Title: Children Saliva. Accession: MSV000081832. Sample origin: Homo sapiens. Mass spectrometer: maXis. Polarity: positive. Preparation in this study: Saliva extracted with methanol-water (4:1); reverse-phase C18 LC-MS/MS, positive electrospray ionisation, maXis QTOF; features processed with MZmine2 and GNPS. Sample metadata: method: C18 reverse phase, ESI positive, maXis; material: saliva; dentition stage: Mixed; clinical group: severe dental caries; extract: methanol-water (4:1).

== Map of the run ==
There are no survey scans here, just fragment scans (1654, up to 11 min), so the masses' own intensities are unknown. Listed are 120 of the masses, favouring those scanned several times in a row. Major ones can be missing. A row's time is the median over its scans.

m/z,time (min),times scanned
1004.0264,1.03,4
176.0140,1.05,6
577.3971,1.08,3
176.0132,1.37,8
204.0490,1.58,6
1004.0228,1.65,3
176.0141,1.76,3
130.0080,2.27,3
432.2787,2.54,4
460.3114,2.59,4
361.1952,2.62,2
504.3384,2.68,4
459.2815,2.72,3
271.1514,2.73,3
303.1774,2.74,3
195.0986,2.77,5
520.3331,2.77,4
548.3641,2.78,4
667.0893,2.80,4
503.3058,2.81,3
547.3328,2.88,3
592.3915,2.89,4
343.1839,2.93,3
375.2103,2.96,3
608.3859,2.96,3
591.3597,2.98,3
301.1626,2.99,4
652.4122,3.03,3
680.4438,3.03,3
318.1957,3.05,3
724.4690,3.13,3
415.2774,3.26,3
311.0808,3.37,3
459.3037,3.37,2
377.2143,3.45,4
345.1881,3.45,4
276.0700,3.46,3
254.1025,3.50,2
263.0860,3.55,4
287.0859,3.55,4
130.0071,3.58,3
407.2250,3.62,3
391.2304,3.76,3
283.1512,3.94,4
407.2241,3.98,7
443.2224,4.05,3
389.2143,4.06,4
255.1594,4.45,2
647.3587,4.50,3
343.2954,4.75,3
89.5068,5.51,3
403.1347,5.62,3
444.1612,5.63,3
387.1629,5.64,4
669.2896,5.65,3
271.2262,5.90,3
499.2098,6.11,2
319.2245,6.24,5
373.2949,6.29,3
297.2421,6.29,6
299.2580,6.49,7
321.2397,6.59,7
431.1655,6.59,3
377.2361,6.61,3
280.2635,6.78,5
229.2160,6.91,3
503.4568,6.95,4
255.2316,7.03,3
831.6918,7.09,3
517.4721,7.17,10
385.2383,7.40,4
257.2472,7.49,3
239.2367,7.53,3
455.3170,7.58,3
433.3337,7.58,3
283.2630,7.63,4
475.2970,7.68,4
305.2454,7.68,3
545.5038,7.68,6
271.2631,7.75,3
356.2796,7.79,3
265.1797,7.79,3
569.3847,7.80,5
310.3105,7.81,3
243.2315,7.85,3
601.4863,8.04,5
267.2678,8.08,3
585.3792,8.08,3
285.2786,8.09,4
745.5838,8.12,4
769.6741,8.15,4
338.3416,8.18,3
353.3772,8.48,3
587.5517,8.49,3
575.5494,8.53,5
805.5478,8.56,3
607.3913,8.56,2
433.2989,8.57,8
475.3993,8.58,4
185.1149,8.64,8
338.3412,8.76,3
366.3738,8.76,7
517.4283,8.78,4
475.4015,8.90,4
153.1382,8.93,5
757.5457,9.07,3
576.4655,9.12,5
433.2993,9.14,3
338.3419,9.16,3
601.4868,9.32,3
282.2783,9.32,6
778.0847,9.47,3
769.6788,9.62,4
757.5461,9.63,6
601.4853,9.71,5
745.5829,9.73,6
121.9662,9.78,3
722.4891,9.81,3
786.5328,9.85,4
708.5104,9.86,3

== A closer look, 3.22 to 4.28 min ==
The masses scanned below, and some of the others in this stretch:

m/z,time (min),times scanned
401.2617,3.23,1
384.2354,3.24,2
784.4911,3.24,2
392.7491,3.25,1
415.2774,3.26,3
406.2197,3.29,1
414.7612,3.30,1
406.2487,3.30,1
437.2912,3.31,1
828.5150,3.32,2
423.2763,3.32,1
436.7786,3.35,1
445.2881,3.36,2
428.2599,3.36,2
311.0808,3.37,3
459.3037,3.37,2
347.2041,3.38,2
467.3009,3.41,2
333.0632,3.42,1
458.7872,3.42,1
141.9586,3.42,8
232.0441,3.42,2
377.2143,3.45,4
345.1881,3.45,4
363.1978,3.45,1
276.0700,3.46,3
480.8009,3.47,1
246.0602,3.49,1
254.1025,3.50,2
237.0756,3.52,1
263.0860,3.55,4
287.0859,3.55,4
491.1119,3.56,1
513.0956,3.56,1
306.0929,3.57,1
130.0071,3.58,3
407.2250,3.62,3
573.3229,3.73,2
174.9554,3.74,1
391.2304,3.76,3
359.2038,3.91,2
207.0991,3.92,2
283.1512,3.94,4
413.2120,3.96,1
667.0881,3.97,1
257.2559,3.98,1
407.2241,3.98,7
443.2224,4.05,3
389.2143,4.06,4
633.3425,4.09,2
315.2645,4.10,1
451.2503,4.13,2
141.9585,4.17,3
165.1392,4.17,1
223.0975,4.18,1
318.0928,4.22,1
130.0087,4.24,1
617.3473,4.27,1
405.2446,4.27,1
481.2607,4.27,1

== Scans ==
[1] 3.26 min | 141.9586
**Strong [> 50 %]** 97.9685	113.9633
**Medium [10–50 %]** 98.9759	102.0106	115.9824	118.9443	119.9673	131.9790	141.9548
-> Reads as inorganic or metal-containing ion.

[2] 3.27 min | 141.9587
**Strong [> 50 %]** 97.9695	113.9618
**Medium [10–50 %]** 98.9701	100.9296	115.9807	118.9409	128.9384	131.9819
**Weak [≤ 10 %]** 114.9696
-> Reads as inorganic or metal-containing ion.

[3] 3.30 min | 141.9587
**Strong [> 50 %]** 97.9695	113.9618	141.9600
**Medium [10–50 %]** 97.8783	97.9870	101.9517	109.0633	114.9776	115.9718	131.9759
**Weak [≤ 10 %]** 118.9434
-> Reads as inorganic or metal-containing ion.

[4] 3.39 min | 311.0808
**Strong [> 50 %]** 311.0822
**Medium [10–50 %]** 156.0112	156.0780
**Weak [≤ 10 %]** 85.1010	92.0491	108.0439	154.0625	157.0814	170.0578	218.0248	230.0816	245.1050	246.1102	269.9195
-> [M+H]+, C12H14N4O4S, COc1cc(NS(=O)(=O)c2ccc(N)cc2)nc(OC)n1, Sulfadimethoxine [level 2].
Fragment ions:
  92.0491 C6H6N+
  108.0439 C6H6NO+
  156.0112 C6H6NO2S+ (C6H9N3O2 lost)
  218.0248 C9H6N4OS+•
  311.0822 C12H15N4O4S+ (precursor)

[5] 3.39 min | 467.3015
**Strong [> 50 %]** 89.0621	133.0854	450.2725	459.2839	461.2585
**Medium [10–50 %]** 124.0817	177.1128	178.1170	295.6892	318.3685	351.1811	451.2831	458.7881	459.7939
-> Tentative composition C26H43O7+. Much of the strong signal is not assigned to this ion.

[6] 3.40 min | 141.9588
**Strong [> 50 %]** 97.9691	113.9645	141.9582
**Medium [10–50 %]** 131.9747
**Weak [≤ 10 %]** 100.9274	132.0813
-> Reads as inorganic or metal-containing ion.

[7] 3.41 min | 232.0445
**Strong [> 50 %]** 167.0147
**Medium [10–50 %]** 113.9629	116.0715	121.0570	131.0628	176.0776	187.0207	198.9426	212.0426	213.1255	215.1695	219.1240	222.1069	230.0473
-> Ion formula C9H11FNO3S+; adduct and structure open. This scan alone may not settle the call. Much of the strong signal is not assigned to this ion.

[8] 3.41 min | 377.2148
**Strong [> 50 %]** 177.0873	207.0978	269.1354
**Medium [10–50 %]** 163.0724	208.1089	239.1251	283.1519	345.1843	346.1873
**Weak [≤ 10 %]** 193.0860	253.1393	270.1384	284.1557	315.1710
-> [M+H]+ of C14H28N6O6; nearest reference COCN(CO)c1nc(N(COC)COC)nc(N(COC)COC)n1, or a close isomer.
Fragment ions:
  163.0724 C6H7N6+
  239.1251 C8H19N2O6+ (C6H10N4 lost)
  253.1393 C9H21N2O6+ (C5H8N4 lost)
  269.1354 C12H19N3O4+•
  283.1519 C11H19N6O3+

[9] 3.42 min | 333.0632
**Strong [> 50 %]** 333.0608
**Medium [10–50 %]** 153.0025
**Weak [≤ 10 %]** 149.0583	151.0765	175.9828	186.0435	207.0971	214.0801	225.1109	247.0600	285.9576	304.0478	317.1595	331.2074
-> Appears at about the same time as scan 4, and the two masses fit one molecule, C12H14N4O4S, as [M+H]+ there and [M+Na]+ here. So this ion is probably C12H14N4NaO4S+.

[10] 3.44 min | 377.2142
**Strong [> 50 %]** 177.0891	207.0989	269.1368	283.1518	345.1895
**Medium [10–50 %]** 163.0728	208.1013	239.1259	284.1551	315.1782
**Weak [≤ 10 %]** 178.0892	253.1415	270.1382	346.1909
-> [M+H]+ of C14H28N6O6; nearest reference N(COC)(COC)c1nc(N(CO)COC)nc(N(COC)COC)n1, or a close isomer.
Fragment ions:
  163.0728 C6H7N6+
  177.0891 C7H9N6+
  207.0989 C8H11N6O+
  269.1368 C12H19N3O4+•
  283.1518 C11H19N6O3+

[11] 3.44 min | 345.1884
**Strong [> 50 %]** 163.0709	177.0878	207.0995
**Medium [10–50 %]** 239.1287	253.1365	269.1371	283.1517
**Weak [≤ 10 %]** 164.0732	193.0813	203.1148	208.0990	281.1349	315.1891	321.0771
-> Formula: undetermined. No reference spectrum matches.

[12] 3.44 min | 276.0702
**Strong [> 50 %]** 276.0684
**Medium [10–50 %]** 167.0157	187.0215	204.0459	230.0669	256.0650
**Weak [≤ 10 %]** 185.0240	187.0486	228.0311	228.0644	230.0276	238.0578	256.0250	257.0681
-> Precursor loses C2H6O to 230.0276. Formula: undetermined. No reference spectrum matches.

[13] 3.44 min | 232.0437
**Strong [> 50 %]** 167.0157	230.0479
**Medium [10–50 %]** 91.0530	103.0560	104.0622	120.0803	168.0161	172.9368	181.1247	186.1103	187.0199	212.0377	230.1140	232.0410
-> Likely formula C9H10FNO3S ([M+H]+, ion C9H11FNO3S+). This scan alone may not settle the call.
Structure candidates for C9H10FNO3S [M+H]+, most likely first:
  4-(2-formamidoethyl)benzenesulfonyl fluoride, O=CNCCc1ccc(S(=O)(=O)F)cc1 (0.40)
  none of these (0.60)
Fragment ions:
  91.0530 C7H7+ (C2H4FNO3S lost)
  103.0560 C5H8FO+ (C4H3NO2S lost)
  120.0803 C8H10N+ (CHFO3S lost)
  167.0157 C8H7O2S+ (CH4FNO lost)
  212.0377 C9H10NO3S+ (HF lost)
  232.0410 C9H11FNO3S+ (precursor)

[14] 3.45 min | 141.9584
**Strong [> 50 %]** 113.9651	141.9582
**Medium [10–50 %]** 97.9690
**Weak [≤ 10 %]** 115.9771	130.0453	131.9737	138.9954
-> Reads as inorganic or metal-containing ion.

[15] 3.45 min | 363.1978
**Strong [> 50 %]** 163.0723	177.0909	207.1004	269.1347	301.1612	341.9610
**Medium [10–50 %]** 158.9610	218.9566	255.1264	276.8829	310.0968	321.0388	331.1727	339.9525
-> Tentative composition C13H27N6O6+.
Structure candidates for C13H26N6O6 [M+H]+, most likely first:
  COCN(COC)c1nc(N(CO)CO)nc(N(COC)COC)n1 (0.29)
  COCN(CO)c1nc(N(COC)COC)nc(N(CO)C(C)O)n1 (0.10)
  none of these (0.61)
Fragment ions:
  269.1347 C10H17N6O3+
  301.1612 C11H21N6O4+ (C2H6O2 lost)
  331.1727 C12H23N6O5+ (CH4O lost)

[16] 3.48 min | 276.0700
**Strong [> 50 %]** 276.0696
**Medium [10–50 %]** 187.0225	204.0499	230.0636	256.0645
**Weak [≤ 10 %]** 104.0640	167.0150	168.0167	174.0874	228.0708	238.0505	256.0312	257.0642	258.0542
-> Precursor loses HF to 256.0645, CH2O2 to 230.0636. Formula: undetermined. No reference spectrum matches.

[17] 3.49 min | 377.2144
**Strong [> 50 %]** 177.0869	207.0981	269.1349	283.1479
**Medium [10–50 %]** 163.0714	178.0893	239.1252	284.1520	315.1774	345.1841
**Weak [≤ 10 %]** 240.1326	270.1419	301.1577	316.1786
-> Level 3: C14H28N6O6 | [M+H]+ | COCN(CO)c1nc(N(COC)COC)nc(N(COC)COC)n1 or isomer.
Fragment ions:
  177.0869 C6H13N2O4+
  239.1252 C8H19N2O6+ (C6H10N4 lost)
  269.1349 C12H19N3O4+•

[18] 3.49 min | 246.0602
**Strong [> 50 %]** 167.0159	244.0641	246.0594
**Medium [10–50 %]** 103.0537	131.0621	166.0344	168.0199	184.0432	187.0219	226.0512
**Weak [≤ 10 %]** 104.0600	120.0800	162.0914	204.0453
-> Ion formula C10H13FNO3S+; adduct and structure open.

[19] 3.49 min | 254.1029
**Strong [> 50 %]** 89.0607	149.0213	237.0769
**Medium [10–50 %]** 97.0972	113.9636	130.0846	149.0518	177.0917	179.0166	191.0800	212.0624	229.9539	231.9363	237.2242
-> Tentative composition C12H16NO5+. This scan alone may not settle the call.

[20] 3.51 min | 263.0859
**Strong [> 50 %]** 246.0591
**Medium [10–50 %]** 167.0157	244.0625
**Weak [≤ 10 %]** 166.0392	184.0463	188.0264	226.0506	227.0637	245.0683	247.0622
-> [M+NH4]+ of C10H12FNO3S, probably 4-(2-acetamidoethyl)benzenesulfonyl fluoride, CC(=O)NCCc1ccc(S(=O)(=O)F)cc1.
Structure candidates for C10H12FNO3S [M+NH4]+, most likely first:
  4-(2-acetamidoethyl)benzenesulfonyl fluoride, CC(=O)NCCc1ccc(S(=O)(=O)F)cc1 (0.73)
  none of these (0.27)
Fragment ions:
  167.0157 C8H7O2S+
  246.0591 C10H13FNO3S+ (NH3 lost)

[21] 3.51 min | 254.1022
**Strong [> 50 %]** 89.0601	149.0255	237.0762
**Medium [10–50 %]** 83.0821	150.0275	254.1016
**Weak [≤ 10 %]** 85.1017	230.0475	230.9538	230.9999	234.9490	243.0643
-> Ion formula C12H16NO5+; adduct and structure open.
Fragment ions:
  85.1017 C6H13+ (C6H3NO5 lost)
  89.0601 C4H9O2+ (C8H7NO3 lost)
  237.0762 C12H13O5+ (NH3 lost)
  254.1016 C12H16NO5+ (precursor)

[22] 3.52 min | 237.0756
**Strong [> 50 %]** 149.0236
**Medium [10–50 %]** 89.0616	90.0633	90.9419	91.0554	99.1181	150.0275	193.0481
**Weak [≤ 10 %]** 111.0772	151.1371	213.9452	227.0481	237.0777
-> Likely formula C12H12O5 ([M+H]+, ion C12H13O5+). This scan alone may not settle the call.
Fragment ions:
  149.0236 C8H5O3+ (C4H8O2 lost)
  193.0481 C10H9O4+ (C2H4O lost)
  237.0777 C12H13O5+ (precursor)

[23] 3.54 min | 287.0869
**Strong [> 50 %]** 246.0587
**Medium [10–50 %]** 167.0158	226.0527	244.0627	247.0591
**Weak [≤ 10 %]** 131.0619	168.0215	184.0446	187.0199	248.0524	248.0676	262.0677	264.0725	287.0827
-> Ion formula C12H16FN2O3S+; adduct and structure open. This ion alone may not settle the call.
Fragment ions:
  131.0619 C5H8FN2O+ (C7H8O2S lost)
  167.0158 C8H7O2S+ (C4H9FN2O lost)
  184.0446 C5H11FNO3S+ (C7H5N lost)
  187.0199 C11H7OS+
  226.0527 C10H12NO3S+ (C2H4FN lost)
  246.0587 C10H13FNO3S+ (C2H3N lost)
  287.0827 C12H16FN2O3S+ (precursor)

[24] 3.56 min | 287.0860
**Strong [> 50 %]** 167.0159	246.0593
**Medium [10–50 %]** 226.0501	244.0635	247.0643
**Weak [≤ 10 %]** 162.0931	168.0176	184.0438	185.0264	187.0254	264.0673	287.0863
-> Ion formula C12H16FN2O3S+; adduct and structure open. This ion alone may not settle the call.
Fragment ions:
  162.0931 C7H13FNO2+ (C5H3NOS lost)
  167.0159 C8H7O2S+ (C4H9FN2O lost)
  185.0264 C8H9O3S+ (C4H7FN2 lost)
  246.0593 C10H13FNO3S+ (C2H3N lost)
  287.0863 C12H16FN2O3S+ (precursor)

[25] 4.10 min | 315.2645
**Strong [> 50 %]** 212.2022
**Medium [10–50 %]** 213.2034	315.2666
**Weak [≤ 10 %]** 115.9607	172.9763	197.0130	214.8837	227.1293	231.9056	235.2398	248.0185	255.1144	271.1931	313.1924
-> Tentative composition C17H35N2O3+.
Fragment ions:
  212.2022 C13H26NO+ (C4H9NO2 lost)
  315.2666 C17H35N2O3+ (precursor)

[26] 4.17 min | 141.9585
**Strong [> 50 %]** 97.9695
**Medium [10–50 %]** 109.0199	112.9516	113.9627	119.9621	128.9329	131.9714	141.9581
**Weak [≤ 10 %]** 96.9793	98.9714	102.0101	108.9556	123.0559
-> Reads as inorganic or metal-containing ion.

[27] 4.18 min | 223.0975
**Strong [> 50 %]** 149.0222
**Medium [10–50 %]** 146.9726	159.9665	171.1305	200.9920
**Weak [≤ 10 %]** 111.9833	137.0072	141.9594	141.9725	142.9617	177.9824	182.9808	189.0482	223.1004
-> Tentative composition C12H15O4+.
Structure candidates for C12H14O4 [M+H]+, most likely first:
  Diethyl phthalate, CCOC(=O)c1ccccc1C(=O)OCC (0.43)
  Monobutyl phthalate, CCCCOC(=O)c1ccccc1C(=O)O (0.04)
  none of these (0.53)
Fragment ions:
  149.0222 C8H5O3+ (C4H10O lost)

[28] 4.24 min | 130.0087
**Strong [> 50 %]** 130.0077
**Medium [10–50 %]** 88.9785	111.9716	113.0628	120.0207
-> Probably not a sample metabolite as such: calcium adduct ion, CaC7H6+.

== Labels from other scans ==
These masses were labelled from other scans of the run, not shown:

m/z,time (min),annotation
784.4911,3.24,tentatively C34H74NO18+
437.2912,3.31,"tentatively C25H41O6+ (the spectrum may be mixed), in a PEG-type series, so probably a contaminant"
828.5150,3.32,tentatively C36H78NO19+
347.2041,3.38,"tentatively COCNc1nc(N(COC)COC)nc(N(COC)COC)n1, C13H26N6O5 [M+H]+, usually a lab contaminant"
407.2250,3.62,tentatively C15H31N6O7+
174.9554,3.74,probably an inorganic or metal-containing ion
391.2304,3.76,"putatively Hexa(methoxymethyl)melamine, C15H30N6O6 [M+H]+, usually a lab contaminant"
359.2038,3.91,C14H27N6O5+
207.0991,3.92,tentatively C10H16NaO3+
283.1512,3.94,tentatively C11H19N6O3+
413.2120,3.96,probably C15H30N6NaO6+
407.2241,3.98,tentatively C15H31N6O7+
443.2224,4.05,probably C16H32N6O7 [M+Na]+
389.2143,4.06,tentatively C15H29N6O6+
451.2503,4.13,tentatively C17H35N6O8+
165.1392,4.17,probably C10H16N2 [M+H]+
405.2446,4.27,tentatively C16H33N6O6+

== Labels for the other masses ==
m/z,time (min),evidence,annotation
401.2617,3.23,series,"probably an ethoxylated polymer, in a series 44.026 Da apart in neutral mass"
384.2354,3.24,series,"probably an ethoxylated polymer, in a series 44.026 Da apart in neutral mass"
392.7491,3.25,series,"probably an ethoxylated polymer, in a series 44.026 Da apart in neutral mass"
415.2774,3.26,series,"probably an ethoxylated polymer, in a series 44.026 Da apart in neutral mass"
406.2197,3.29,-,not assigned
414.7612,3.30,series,"probably an ethoxylated polymer, in a series 44.026 Da apart in neutral mass"
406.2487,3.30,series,"probably an ethoxylated polymer, in a series 44.026 Da apart in neutral mass"
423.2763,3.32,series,"probably an ethoxylated polymer, in a series 44.026 Da apart in neutral mass"
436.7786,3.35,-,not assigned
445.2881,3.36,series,"probably an ethoxylated polymer, in a series 44.026 Da apart in neutral mass"
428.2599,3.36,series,"probably an ethoxylated polymer, in a series 44.026 Da apart in neutral mass"
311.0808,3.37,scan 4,"putatively Sulfadimethoxine, C12H14N4O4S [M+H]+, often an added standard"
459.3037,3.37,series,"probably an ethoxylated polymer, in a series 44.026 Da apart in neutral mass"
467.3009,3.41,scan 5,"tentatively C26H43O7+ (the spectrum may be mixed), in a PEG-type series, so probably a contaminant"
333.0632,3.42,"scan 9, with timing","probably [M+Na]+ of the molecule that gives 311.0808 (putatively Sulfadimethoxine), often an added standard"
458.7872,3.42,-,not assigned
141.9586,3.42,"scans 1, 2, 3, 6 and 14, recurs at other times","probably an inorganic or metal-containing ion (perhaps background, or a peak's tail)"
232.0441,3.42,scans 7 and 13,probably C9H10FNO3S [M+H]+
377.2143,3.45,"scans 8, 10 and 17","tentatively COCN(CO)c1nc(N(COC)COC)nc(N(COC)COC)n1 or an isomer, C14H28N6O6 [M+H]+, usually a lab contaminant"
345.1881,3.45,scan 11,not assigned
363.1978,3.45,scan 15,tentatively C13H27N6O6+
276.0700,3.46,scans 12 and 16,not assigned
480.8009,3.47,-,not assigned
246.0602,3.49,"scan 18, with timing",probably [M+H]+ of the molecule that gives 263.0860 (likely 4-(2-acetamidoethyl)benzenesulfonyl fluoride)
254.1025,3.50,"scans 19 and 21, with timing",probably [M+NH4]+ of the molecule that gives 237.0756 (C12H12O5)
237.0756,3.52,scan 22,probably C12H12O5 [M+H]+
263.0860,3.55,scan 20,"likely 4-(2-acetamidoethyl)benzenesulfonyl fluoride, C10H12FNO3S [M+NH4]+"
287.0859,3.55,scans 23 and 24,probably C12H16FN2O3S+
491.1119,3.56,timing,probably [2M+H]+ of the molecule that gives 263.0860 (likely 4-(2-acetamidoethyl)benzenesulfonyl fluoride)
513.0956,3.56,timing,probably [2M+Na]+ of the molecule that gives 263.0860 (likely 4-(2-acetamidoethyl)benzenesulfonyl fluoride)
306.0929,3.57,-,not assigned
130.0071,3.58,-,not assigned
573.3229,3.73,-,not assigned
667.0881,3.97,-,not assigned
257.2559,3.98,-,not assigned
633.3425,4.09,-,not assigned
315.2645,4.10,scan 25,tentatively C17H35N2O3+
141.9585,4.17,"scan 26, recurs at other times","probably an inorganic or metal-containing ion (perhaps background, or a peak's tail)"
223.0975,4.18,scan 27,tentatively C12H15O4+
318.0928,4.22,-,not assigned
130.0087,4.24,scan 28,probably a calcium adduct ion
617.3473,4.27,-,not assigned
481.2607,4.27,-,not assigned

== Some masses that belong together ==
- At 3.37 min, 2 masses probably come from one molecule, putatively Sulfadimethoxine (C12H14N4O4S), often an added standard: 311.0808 [M+H]+ and 333.0632 [M+Na]+.
- At 3.52 min, 2 masses probably come from one molecule, C12H12O5: 237.0756 [M+H]+ and 254.1025 [M+NH4]+.
- At 3.55 min, 4 masses probably come from one molecule, likely 4-(2-acetamidoethyl)benzenesulfonyl fluoride (C10H12FNO3S): 263.0860 [M+NH4]+, 246.0602 [M+H]+, 491.1119 [2M+H]+ and 513.0956 [2M+Na]+.